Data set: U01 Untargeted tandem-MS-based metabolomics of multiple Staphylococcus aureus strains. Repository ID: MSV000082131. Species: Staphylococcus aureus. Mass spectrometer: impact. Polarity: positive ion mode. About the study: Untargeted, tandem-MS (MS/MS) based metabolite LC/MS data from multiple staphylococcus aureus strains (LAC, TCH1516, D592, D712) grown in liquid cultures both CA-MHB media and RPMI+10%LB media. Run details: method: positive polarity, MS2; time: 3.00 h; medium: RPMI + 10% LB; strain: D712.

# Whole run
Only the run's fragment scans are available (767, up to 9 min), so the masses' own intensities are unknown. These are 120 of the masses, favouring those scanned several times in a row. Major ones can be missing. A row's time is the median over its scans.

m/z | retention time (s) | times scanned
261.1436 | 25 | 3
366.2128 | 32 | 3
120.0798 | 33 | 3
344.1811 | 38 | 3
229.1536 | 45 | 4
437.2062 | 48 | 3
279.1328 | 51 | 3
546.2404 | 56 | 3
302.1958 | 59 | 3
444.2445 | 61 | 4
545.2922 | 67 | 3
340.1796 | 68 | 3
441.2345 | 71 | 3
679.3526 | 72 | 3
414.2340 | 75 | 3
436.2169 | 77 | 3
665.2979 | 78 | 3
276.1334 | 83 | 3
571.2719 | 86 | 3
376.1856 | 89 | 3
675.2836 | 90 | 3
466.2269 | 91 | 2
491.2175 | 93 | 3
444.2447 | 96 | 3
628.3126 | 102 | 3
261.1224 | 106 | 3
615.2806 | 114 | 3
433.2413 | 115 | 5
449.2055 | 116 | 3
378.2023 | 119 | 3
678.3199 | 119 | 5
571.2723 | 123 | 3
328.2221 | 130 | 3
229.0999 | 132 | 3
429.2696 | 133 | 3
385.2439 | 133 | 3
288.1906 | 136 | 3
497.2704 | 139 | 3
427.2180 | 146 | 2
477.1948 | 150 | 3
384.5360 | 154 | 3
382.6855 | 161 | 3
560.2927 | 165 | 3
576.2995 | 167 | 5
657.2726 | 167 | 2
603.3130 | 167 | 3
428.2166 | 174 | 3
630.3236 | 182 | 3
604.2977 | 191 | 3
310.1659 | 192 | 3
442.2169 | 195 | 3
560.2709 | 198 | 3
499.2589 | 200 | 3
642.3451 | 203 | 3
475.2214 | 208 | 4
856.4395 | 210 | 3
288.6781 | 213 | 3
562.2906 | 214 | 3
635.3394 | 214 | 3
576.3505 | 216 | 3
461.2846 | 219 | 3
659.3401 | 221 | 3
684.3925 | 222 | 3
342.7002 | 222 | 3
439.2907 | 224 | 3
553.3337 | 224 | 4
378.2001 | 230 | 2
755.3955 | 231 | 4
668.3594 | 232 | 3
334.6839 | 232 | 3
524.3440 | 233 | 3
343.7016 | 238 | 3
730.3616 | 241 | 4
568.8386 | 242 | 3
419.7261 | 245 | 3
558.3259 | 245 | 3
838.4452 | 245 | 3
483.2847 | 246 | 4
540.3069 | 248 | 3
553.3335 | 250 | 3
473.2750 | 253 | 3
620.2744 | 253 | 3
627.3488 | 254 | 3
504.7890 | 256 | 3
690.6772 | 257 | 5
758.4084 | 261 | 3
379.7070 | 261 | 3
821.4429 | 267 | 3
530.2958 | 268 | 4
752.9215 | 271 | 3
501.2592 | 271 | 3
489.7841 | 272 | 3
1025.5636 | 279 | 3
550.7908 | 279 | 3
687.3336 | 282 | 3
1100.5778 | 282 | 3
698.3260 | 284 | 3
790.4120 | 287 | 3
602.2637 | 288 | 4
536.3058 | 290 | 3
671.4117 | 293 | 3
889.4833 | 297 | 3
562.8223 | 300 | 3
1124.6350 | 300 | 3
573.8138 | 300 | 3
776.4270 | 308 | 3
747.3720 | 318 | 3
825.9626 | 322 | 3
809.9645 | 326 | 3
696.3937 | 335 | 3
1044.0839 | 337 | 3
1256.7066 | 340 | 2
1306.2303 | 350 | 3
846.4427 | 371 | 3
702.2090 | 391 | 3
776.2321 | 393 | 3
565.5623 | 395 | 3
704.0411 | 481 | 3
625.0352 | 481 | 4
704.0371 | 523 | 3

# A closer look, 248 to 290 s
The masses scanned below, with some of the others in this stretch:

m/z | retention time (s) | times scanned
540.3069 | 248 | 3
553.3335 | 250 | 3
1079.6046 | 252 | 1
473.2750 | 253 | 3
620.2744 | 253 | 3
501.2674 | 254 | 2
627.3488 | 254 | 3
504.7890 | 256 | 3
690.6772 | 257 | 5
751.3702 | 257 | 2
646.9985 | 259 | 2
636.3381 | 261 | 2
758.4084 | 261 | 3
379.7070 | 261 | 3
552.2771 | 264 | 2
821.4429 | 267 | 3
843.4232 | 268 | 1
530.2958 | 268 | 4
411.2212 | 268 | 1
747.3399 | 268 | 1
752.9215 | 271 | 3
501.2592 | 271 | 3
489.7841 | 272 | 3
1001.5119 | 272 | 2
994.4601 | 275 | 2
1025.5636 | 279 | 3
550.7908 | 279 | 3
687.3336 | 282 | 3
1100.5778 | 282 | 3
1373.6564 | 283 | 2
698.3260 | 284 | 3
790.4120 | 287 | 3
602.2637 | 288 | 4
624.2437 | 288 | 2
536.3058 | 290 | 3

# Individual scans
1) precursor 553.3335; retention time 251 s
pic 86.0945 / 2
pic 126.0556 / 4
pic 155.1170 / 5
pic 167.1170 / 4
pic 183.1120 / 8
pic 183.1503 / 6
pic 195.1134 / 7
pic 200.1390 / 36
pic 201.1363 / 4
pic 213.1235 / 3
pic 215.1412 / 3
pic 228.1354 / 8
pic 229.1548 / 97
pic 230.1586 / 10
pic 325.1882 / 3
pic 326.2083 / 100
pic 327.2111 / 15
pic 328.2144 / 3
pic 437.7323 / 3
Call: C26H45N6O7+; most likely C26H44N6O7 as [M+H]+. No structure assigned. Likely class: Polypeptides.

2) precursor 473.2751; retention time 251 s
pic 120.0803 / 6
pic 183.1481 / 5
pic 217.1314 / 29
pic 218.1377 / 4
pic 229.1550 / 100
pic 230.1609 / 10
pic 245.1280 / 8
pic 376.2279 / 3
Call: C25H37N4O5+; most likely C25H36N4O5 as [M+H]+. No structure assigned. Likely class: Polypeptides.
Possible structures for C25H36N4O5 [M+H]+ (probability):
- CCC(C)C(NC(=O)C1CCCN1C(=O)C(Cc1ccccc1)NC(=O)C1CCCN1)C(=O)O (in silico): 0.19
- CC(C)CC(NC(=O)C1CCCN1C(=O)C(Cc1ccccc1)NC(=O)C1CCCN1)C(=O)O (in silico): 0.03
- none of these: 0.78

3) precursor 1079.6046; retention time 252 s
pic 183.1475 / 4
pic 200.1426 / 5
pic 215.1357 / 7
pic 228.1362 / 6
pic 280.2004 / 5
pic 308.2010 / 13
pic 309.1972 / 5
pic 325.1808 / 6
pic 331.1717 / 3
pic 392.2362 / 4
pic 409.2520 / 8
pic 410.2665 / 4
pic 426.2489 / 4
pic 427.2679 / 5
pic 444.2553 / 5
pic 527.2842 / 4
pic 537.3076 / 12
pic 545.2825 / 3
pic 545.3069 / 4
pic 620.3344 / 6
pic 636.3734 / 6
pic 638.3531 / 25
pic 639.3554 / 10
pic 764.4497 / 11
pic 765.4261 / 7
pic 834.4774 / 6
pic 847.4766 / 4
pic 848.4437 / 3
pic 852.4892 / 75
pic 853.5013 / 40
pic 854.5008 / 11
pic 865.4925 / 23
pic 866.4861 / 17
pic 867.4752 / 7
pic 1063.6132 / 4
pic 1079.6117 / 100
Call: C49H83N12O15+; most likely C49H82N12O15 as [M+H]+. No structure assigned. A better scan would help confirm this.
Possible structures for C49H82N12O15 [M+H]+ (probability):
- CCC(C)C(NC(=O)C(N)CC(N)=O)C(=O)N1CCCC1C(=O)N1CCCC1C(=O)NC(CC(C)C)C(=O)NC(C(=O)NC(CCC(N)=O)C(=O)NC(C(=O)N1CCCC1C(=O)NC(C(=O)O)C(C)C)C(C)O)C(C)O: 0.28
- none of these: 0.72

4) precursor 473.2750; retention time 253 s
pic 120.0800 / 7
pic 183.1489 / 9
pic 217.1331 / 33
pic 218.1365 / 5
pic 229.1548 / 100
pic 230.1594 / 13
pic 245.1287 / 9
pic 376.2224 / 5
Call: C25H37N4O5+; most likely C25H36N4O5 as [M+H]+. No structure assigned.
Possible structures for C25H36N4O5 [M+H]+ (probability):
- CCC(C)C(NC(=O)C1CCCN1C(=O)C(Cc1ccccc1)NC(=O)C1CCCN1)C(=O)O (in silico): 0.19
- CC(C)CC(NC(=O)C1CCCN1C(=O)C(Cc1ccccc1)NC(=O)C1CCCN1)C(=O)O (in silico): 0.03
- none of these: 0.78

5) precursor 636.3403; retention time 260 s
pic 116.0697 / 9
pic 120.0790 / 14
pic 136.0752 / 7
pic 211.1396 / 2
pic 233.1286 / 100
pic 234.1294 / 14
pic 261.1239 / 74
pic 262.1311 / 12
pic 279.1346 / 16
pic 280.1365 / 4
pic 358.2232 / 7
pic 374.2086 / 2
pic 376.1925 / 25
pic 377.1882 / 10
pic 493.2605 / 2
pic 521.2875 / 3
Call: C34H46N5O7+; most likely C34H45N5O7 as [M+H]+. No structure assigned.
Possible structures for C34H45N5O7 [M+H]+ (probability):
- CCC(C)C(NC(=O)C(N)Cc1ccccc1)C(=O)N1CCCC1C(=O)NC(Cc1ccc(O)cc1)C(=O)N1CCCC1C(=O)O (in silico): 0.06
- CC(C)CC(NC(=O)C(N)Cc1ccccc1)C(=O)N1CCCC1C(=O)NC(Cc1ccc(O)cc1)C(=O)N1CCCC1C(=O)O (in silico): 0.04
- none of these: 0.90

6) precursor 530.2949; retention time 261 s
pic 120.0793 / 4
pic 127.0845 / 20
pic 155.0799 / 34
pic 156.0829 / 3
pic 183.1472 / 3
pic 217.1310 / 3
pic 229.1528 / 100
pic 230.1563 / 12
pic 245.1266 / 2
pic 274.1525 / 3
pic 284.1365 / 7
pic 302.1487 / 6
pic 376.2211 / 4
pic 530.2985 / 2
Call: C27H40N5O6+; most likely C27H39N5O6 as [M+H]+. No structure assigned. Likely class: Polypeptides.
Possible structures for C27H39N5O6 [M+H]+ (probability):
- CCC(C)C(NC(=O)C1CCCN1C(=O)C(Cc1ccccc1)NC(=O)C1CCCN1C(=O)CN)C(=O)O: 0.49
- CC(C)CC(NC(=O)C1CCCN1C(=O)C(Cc1ccccc1)NC(=O)C1CCCN1C(=O)CN)C(=O)O: 0.21
- none of these: 0.30

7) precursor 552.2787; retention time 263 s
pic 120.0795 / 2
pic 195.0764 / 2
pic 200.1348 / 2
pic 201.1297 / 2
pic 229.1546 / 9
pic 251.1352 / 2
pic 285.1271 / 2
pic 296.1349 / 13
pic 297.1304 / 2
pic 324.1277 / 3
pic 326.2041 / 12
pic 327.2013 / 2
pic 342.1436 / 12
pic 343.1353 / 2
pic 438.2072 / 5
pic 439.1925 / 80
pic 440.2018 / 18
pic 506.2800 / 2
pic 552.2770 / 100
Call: Comes out with scan 6, and the two masses fit one molecule, C27H39N5O6, as [M+H]+ there and [M+Na]+ here. That would make the ion C27H39N5NaO6+.
Possible structures for C27H39N5O6 [M+Na]+ (probability):
- CCC(C)C(NC(=O)C1CCCN1C(=O)C(Cc1ccccc1)NC(=O)C1CCCN1C(=O)CN)C(=O)O: 0.48
- CC(C)CC(NC(=O)C1CCCN1C(=O)C(Cc1ccccc1)NC(=O)C1CCCN1C(=O)CN)C(=O)O: 0.11
- none of these: 0.41

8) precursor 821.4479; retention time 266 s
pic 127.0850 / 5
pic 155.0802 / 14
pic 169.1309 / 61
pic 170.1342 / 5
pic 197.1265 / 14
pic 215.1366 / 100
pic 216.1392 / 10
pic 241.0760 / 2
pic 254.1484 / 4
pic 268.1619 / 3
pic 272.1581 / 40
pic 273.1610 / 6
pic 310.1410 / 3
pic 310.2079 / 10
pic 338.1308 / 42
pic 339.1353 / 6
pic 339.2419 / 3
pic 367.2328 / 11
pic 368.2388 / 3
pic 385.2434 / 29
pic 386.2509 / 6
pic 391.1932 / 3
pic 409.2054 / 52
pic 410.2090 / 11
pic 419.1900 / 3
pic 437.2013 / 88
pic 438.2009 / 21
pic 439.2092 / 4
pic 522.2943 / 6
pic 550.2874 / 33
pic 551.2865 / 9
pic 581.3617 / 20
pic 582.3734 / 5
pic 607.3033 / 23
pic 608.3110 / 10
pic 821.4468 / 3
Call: C38H61N8O12+; most likely C38H60N8O12 as [M+H]+. No structure assigned. Likely class: Polypeptides.
Possible structures for C38H60N8O12 [M+H]+ (probability):
- CC(C)CC(NC(=O)C(NC(=O)C1CCCN1C(=O)C(CCC(=O)O)NC(=O)C1CCC(=O)N1)C(C)C)C(=O)NCC(=O)N1CCCC1C(=O)NC(C(=O)O)C(C)C (in silico): 0.20
- none of these: 0.80

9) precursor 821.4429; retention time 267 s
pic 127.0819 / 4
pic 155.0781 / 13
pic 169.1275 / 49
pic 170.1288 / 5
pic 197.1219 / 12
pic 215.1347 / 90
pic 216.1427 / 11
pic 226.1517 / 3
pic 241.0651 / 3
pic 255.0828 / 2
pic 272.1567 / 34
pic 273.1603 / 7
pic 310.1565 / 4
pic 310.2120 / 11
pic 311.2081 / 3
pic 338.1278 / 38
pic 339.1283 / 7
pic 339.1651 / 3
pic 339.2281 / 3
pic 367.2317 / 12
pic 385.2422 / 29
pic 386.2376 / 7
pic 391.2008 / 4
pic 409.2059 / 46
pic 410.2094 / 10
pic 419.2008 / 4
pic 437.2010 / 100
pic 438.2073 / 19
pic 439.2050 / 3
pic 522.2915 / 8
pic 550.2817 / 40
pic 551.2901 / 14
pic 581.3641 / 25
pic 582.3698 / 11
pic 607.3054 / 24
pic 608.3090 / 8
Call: C38H61N8O12+; most likely C38H60N8O12 as [M+H]+. No structure assigned.
Possible structures for C38H60N8O12 [M+H]+ (probability):
- CC(C)CC(NC(=O)C(NC(=O)C1CCCN1C(=O)C(CCC(=O)O)NC(=O)C1CCC(=O)N1)C(C)C)C(=O)NCC(=O)N1CCCC1C(=O)NC(C(=O)O)C(C)C (in silico): 0.20
- none of these: 0.80

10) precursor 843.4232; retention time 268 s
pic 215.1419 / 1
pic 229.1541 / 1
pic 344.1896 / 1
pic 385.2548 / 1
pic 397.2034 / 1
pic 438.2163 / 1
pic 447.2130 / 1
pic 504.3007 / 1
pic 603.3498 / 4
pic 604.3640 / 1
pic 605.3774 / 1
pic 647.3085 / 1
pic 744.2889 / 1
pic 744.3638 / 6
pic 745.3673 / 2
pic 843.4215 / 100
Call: Appears at about the same time as scan 8, and together they fit one molecule, C38H60N8O12, as [M+H]+ there and [M+Na]+ here. The ion is then C38H60N8NaO12+.

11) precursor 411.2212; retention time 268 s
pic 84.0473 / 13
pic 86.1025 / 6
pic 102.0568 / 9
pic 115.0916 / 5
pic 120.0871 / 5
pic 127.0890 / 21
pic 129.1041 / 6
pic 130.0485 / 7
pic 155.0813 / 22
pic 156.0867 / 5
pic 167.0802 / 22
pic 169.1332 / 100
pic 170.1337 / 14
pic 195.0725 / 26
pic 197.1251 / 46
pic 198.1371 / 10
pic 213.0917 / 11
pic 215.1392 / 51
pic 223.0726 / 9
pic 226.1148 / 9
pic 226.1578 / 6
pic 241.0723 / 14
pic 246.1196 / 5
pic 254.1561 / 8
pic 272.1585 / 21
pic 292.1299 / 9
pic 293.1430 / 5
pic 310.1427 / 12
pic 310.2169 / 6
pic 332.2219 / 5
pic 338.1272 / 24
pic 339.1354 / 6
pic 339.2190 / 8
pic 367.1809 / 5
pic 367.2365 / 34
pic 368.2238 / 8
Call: [M+H]+ of C23H27FN4O2, probably Famitinib, CCN(CC)CCN1CCc2[nH]c(C=C3C(=O)Nc4ccc(F)cc43)c(C)c2C1=O. A better scan would help confirm this.
Possible structures for C23H27FN4O2 [M+H]+ (probability):
- Famitinib, CCN(CC)CCN1CCc2[nH]c(C=C3C(=O)Nc4ccc(F)cc43)c(C)c2C1=O: 0.76
- none of these: 0.24

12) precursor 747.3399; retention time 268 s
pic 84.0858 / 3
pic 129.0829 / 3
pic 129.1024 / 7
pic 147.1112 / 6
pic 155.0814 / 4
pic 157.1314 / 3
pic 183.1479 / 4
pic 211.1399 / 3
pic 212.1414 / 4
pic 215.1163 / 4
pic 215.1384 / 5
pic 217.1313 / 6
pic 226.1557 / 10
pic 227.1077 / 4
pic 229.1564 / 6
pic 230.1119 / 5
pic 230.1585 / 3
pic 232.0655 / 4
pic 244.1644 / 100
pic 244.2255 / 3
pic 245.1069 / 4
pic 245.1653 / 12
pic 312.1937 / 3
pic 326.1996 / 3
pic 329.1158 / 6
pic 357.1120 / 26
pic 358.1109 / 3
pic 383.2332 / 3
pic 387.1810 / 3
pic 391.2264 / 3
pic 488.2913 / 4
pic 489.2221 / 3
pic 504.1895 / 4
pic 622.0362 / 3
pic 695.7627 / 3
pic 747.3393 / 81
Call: By mass alone: 147.1112 C6H15N2O2+, 129.1024 C6H13N2O+.

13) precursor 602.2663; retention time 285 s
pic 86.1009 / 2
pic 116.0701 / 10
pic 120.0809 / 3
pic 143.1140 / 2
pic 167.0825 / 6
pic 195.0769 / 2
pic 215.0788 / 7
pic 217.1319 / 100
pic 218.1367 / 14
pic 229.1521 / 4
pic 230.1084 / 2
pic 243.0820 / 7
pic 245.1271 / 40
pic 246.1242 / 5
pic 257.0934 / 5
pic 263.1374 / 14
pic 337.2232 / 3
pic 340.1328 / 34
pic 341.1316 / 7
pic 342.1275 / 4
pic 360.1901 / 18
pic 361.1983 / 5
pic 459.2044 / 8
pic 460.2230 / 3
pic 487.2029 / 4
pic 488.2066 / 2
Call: C29H40N5O7S+; most likely C29H39N5O7S as [M+H]+. No structure assigned.
Possible structures for C29H39N5O7S [M+H]+ (probability):
- CSCCC(NC(=O)C1CCC(=O)N1)C(=O)N1CCCC1C(=O)NC(Cc1ccccc1)C(=O)N1CCCC1C(=O)O (in silico): 0.22
- none of these: 0.78

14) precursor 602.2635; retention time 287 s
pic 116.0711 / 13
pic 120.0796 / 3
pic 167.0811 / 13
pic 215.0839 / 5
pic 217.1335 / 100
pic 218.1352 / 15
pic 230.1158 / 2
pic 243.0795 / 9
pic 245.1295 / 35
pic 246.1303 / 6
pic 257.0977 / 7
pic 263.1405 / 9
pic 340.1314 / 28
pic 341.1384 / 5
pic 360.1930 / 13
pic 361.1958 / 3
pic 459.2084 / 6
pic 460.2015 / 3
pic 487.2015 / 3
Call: C29H40N5O7S+; most likely C29H39N5O7S as [M+H]+. No structure assigned.
Possible structures for C29H39N5O7S [M+H]+ (probability):
- CSCCC(NC(=O)C1CCC(=O)N1)C(=O)N1CCCC1C(=O)NC(Cc1ccccc1)C(=O)N1CCCC1C(=O)O (in silico): 0.22
- none of these: 0.78

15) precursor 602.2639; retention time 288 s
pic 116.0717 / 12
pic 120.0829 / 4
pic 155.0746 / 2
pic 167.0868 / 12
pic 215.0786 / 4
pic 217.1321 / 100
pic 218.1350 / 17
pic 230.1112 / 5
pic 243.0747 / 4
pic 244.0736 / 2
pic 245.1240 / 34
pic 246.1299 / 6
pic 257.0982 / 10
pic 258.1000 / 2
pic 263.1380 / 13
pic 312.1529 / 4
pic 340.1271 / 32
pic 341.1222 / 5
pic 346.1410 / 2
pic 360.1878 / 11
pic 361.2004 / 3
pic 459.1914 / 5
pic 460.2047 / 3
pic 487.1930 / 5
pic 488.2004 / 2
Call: C29H40N5O7S+; most likely C29H39N5O7S as [M+H]+. No structure assigned.
Possible structures for C29H39N5O7S [M+H]+ (probability):
- CSCCC(NC(=O)C1CCC(=O)N1)C(=O)N1CCCC1C(=O)NC(Cc1ccccc1)C(=O)N1CCCC1C(=O)O (in silico): 0.22
- none of these: 0.78

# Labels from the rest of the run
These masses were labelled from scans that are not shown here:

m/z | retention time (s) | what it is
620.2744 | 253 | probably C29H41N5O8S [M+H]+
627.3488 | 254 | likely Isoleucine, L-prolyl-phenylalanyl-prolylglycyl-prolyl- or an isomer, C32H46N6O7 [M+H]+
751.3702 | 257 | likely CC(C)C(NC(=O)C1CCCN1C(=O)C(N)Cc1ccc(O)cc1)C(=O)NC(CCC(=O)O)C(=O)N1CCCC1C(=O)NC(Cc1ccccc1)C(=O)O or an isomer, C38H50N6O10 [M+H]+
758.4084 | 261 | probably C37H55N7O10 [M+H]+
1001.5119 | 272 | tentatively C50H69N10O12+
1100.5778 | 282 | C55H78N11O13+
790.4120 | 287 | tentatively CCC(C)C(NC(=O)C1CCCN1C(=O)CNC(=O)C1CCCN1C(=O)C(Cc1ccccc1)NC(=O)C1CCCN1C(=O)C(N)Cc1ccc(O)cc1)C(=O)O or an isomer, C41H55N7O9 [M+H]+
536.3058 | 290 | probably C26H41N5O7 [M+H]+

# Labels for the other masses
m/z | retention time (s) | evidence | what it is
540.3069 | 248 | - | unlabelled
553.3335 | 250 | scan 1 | probably C26H44N6O7 [M+H]+
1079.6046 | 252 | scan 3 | probably C49H82N12O15 [M+H]+
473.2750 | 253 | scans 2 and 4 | probably C25H36N4O5 [M+H]+
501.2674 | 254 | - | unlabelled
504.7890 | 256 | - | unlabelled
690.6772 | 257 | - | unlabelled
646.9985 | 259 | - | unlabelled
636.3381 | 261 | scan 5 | probably C34H45N5O7 [M+H]+
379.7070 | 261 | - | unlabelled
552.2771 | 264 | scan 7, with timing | probably [M+Na]+ of the molecule that gives 530.2958 (C27H39N5O6)
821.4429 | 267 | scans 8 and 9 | probably C38H60N8O12 [M+H]+
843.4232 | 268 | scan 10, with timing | probably [M+Na]+ of the molecule that gives 821.4429 (C38H60N8O12)
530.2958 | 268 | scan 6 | probably C27H39N5O6 [M+H]+
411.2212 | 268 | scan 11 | likely Famitinib, C23H27FN4O2 [M+H]+
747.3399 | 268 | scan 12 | unlabelled
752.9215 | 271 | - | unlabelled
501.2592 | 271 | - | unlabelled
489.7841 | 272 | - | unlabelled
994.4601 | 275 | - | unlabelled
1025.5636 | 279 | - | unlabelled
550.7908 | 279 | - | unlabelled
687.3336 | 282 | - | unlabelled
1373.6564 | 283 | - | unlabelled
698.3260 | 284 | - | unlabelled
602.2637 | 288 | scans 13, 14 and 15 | probably C29H39N5O7S [M+H]+
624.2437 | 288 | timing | probably [M+Na]+ of the molecule that gives 602.2637 (C29H39N5O7S)

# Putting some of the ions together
- At 267 s, 2 masses probably come from one molecule, C38H60N8O12: 821.4429 [M+H]+ and 843.4232 [M+Na]+.
- At 268 s, 2 masses probably come from one molecule, C27H39N5O6: 530.2958 [M+H]+ and 552.2771 [M+Na]+.
- At 288 s, 2 masses probably come from one molecule, C29H39N5O7S: 602.2637 [M+H]+ and 624.2437 [M+Na]+.